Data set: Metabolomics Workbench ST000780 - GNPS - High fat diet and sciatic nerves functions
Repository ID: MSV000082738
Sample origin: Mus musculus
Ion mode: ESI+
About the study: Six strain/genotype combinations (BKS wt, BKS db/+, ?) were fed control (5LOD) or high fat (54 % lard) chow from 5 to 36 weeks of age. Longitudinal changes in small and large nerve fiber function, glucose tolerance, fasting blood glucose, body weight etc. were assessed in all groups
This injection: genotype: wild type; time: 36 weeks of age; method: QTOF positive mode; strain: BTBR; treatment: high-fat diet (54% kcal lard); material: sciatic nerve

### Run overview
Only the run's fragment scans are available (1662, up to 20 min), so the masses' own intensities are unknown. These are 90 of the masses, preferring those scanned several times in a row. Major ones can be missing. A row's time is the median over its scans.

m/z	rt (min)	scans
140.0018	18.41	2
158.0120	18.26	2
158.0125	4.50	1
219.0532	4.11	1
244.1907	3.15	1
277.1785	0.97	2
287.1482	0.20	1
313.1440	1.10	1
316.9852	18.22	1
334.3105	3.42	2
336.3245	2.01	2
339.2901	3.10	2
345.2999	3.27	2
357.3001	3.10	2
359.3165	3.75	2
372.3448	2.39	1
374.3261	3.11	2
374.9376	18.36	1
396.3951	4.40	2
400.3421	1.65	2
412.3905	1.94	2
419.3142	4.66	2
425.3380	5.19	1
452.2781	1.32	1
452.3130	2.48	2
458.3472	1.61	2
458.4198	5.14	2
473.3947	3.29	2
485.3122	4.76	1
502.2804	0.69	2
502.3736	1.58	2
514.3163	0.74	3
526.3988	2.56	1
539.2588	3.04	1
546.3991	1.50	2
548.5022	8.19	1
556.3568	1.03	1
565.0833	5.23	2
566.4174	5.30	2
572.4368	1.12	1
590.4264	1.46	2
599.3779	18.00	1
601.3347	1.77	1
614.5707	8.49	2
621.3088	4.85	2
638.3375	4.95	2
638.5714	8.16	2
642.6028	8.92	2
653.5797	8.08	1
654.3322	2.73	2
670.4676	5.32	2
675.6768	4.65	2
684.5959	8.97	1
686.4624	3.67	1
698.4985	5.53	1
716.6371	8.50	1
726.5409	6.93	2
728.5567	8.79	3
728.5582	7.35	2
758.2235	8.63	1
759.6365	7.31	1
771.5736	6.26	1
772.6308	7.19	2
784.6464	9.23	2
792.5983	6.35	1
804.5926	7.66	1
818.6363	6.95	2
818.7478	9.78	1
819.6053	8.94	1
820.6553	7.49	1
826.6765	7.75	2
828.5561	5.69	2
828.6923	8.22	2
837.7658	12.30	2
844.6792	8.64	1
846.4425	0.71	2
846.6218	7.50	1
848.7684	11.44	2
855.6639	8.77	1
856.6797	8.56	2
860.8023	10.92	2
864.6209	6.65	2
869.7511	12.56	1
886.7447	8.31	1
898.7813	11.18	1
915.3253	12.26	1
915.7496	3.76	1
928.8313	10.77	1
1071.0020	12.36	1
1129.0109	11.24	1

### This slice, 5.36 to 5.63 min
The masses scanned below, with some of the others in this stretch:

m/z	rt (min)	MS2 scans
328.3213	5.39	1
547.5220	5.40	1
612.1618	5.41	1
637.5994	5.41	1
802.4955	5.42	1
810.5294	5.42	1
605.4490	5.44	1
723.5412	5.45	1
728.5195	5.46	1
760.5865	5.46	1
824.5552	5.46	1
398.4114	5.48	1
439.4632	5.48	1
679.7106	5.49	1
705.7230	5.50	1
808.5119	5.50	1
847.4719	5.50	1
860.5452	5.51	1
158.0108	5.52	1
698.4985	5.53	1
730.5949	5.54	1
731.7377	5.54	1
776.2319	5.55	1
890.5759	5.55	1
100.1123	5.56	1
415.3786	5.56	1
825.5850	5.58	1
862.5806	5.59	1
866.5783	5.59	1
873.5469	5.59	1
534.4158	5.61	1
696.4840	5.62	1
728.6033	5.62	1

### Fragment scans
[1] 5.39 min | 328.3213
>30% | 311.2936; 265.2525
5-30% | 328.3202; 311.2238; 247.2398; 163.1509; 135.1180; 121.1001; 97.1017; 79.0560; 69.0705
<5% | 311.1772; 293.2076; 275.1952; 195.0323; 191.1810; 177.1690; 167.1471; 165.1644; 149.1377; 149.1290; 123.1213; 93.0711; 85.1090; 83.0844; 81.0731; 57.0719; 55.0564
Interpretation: Ion formula C20H42NO2+; adduct and structure open. Another ion of the same compound would help confirm this. Estimated probability 0.92.
Fragment ions:
328.3202 = C20H42NO2+ (precursor)
311.2936 = C20H39O2+ loss of NH3
265.2525 = C18H33O+
135.1180 = C10H15+
97.1017 = C7H13+
69.0705 = C5H9+

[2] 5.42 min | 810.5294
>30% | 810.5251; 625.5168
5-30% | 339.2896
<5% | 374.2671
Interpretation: Ion formula C44H77NO10P+; adduct and structure open.

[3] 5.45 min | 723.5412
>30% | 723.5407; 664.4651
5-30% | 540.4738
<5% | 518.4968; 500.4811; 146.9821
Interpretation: Tentatively the lipid SM 34:2;O2 (C39H77N2O6P, [M+Na]+). Estimated probability 0.55.
Fragment ions:
723.5407 = C39H77N2NaO6P+ (precursor)
664.4651 = C36H68NNaO6P+ loss of C3H9N
540.4738 = C34H63NNaO2+ loss of C5H14NO4P

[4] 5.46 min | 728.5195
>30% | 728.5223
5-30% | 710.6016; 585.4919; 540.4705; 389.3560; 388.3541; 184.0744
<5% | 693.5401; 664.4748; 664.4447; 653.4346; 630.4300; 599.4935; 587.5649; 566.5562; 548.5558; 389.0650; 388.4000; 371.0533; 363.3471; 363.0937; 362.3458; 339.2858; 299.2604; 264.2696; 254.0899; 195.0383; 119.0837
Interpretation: Fragments are those of a phosphatidylcholine. Mass fits PC 32:3, C40H74NO8P, as [M+H]+. Sum composition; the individual chains are not resolved.
Fragment ions:
728.5223 = C40H75NO8P+ (precursor)
630.4300 = C37H61NO5P+
585.4919 = C38H65O4+
264.2696 = C18H34N+
184.0744 = C5H15NO4P+

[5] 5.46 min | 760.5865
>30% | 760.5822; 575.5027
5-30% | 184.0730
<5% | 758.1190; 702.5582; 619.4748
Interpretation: Likely the lipid PC 34:1 (C42H82NO8P, [M+H]+). Estimated probability 0.82.
Fragment ions:
760.5822 = C42H83NO8P+ (precursor)
575.5027 = C37H67O4+
184.0730 = C5H15NO4P+

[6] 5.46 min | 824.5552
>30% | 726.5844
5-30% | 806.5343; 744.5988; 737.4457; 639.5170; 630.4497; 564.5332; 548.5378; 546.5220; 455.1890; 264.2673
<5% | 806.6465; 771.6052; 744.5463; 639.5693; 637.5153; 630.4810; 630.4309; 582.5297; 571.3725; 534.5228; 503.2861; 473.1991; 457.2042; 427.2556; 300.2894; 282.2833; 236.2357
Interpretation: Ion C42H82NO12S+, likely [M+H]+ of C42H81NO12S; structure open. Estimated probability 0.79.
Fragment ions:
744.5988 = C42H82NO9+ loss of SO3
726.5844 = C42H80NO8+ loss of H2O4S
639.5170 = C38H71O7+ loss of C4H11NO5S
564.5332 = C36H70NO3+
548.5378 = C36H70NO2+
546.5220 = C36H68NO2+
264.2673 = C18H34N+

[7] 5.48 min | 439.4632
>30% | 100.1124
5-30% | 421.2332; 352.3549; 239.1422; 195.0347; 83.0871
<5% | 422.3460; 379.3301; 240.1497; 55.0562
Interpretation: Ion formula C28H59N2O+; adduct and structure open. This scan alone may not settle the call. Estimated probability 0.90.
Fragment ions:
100.1124 = C6H14N+

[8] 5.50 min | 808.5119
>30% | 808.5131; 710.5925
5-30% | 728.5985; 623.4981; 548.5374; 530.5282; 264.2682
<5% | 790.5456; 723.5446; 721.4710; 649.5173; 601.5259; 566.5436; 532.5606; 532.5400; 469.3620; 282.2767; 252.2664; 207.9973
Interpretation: Ion formula probably C42H76NNaO10P+.

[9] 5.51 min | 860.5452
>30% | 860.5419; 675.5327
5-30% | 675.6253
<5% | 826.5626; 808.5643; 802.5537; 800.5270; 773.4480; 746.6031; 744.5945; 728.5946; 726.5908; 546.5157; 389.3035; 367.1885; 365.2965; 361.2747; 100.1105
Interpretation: PS 42:8, C48H78NO10P, [M+H]+; phosphatidylserine by its class-specific fragments.

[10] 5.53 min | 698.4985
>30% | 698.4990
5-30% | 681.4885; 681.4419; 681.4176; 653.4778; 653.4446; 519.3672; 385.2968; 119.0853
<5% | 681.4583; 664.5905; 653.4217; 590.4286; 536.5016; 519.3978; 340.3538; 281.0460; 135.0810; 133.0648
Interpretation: Precursor loses CH3NO to 653.4778, C2H7N to 653.4446. Small ions: 135.0810 C9H11O+, 119.0853 C9H11+.

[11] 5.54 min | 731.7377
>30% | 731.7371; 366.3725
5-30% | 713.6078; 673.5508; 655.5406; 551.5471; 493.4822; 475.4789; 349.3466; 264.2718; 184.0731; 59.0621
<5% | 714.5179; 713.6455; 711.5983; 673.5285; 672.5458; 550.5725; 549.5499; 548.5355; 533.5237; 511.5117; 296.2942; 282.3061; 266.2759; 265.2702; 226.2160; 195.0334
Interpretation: The ion at 366.3725 would be the monomer if this is a proton-bound dimer. Candidate ion formulas, none certain: C48H95N2O2+ 0.24.

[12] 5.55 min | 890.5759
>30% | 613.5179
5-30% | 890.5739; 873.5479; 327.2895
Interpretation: Ion C46H85NO13P+, likely [M+NH4]+ of C46H81O13P; structure open. Estimated probability 0.99. Class: Glycerophospholipids.
Fragment ions:
890.5739 = C46H85NO13P+ (precursor)
873.5479 = C46H82O13P+ loss of NH3
613.5179 = C40H69O4+
327.2895 = C20H39O3+

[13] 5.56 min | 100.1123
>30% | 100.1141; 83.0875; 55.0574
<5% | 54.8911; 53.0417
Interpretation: Ion formula C6H14N+; adduct and structure open.

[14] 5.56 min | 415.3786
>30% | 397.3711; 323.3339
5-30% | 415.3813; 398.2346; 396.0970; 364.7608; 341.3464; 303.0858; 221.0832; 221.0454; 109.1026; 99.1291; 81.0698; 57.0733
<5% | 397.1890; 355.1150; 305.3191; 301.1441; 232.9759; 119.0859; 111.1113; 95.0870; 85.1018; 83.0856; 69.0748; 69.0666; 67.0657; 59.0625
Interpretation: Ion formula C25H51O4+; adduct and structure open. This scan alone may not settle the call.

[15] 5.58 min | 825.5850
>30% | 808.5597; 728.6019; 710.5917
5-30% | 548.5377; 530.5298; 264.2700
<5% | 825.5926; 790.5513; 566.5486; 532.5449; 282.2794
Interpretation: Ion formula C42H85N2O11S+; adduct and structure open. Estimated probability 0.92. Class: Sphingolipids.
Fragment ions:
825.5926 = C42H85N2O11S+ (precursor)
808.5597 = C42H82NO11S+ loss of NH3
790.5513 = C42H80NO10S+ loss of H2O + NH3
728.6019 = C42H82NO8+ loss of H3NO3S
548.5377 = C36H70NO2+
530.5298 = C36H68NO+
264.2700 = C18H34N+

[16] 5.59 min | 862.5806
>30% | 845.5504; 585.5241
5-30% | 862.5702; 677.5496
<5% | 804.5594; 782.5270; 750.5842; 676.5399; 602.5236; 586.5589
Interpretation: Ion C45H85NO12P+, likely [M+NH4]+ of C45H81O12P; structure open. Estimated probability 0.89. Class: Glycerophospholipids.
Fragment ions:
845.5504 = C45H82O12P+ loss of NH3
677.5496 = C38H78O7P+ loss of C7H7NO5
585.5241 = C39H69O3+

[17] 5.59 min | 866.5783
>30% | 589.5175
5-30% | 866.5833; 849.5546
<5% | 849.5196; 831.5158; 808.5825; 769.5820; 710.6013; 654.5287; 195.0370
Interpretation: Level 3: PI 35:2 | C44H81O13P | [M+NH4]+. Only the total of carbons and double bonds is known.
Fragment ions:
866.5833 = C44H85NO13P+ (precursor)
849.5546 = C44H82O13P+ loss of NH3
589.5175 = C38H69O4+

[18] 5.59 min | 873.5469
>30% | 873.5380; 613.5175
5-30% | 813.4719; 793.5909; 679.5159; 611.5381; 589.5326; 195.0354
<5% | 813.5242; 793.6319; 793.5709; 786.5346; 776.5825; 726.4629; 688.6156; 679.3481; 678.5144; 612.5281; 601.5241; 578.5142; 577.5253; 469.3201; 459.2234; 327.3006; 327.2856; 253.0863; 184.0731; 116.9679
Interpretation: Elutes with scan 12, and together they fit one molecule, C46H81O13P, as [M+NH4]+ there and [M+H]+ here. Lipid PI 37:4 (C46H81O13P, [M+H]+); chains and positions are not fixed. Estimated probability 0.93.
Fragment ions:
679.5159 = C40H71O8+ loss of C6H11O5P
613.5175 = C40H69O4+
611.5381 = C41H71O3+
253.0863 = C16H13O3+

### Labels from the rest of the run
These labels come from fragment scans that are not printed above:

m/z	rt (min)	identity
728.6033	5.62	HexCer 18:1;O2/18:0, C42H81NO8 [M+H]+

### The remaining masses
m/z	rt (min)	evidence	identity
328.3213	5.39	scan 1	probably C20H42NO2+
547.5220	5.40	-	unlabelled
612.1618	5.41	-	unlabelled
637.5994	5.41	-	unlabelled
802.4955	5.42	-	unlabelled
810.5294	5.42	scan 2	probably C44H77NO10P+
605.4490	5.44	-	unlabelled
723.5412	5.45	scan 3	tentatively SM 34:2;O2, C39H77N2O6P [M+Na]+
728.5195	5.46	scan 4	PC 32:3, C40H74NO8P [M+H]+
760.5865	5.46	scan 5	likely PC 34:1, C42H82NO8P [M+H]+
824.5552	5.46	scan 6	probably C42H81NO12S [M+H]+
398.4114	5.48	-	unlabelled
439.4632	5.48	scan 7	probably C28H59N2O+
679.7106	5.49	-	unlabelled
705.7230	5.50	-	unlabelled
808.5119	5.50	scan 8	tentatively C42H76NNaO10P+
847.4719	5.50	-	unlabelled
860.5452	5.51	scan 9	PS 42:8, C48H78NO10P [M+H]+
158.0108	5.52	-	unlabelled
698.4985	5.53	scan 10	unlabelled
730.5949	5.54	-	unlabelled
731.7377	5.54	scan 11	unlabelled
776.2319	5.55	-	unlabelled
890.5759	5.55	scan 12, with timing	probably [M+NH4]+ of the molecule that gives 873.5469 (PI 37:4)
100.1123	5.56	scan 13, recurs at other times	probably C6H14N+ (perhaps background, or a peak's tail)
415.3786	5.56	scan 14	probably C25H51O4+
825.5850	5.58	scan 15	C42H85N2O11S+
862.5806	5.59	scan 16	probably C45H81O12P [M+NH4]+
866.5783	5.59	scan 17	PI 35:2, C44H81O13P [M+NH4]+
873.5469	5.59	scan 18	PI 37:4, C46H81O13P [M+H]+
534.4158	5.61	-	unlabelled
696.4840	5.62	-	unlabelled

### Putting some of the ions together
- At 5.59 min, 2 masses probably come from one molecule, PI 37:4 (C46H81O13P): 873.5469 [M+H]+ and 890.5759 [M+NH4]+.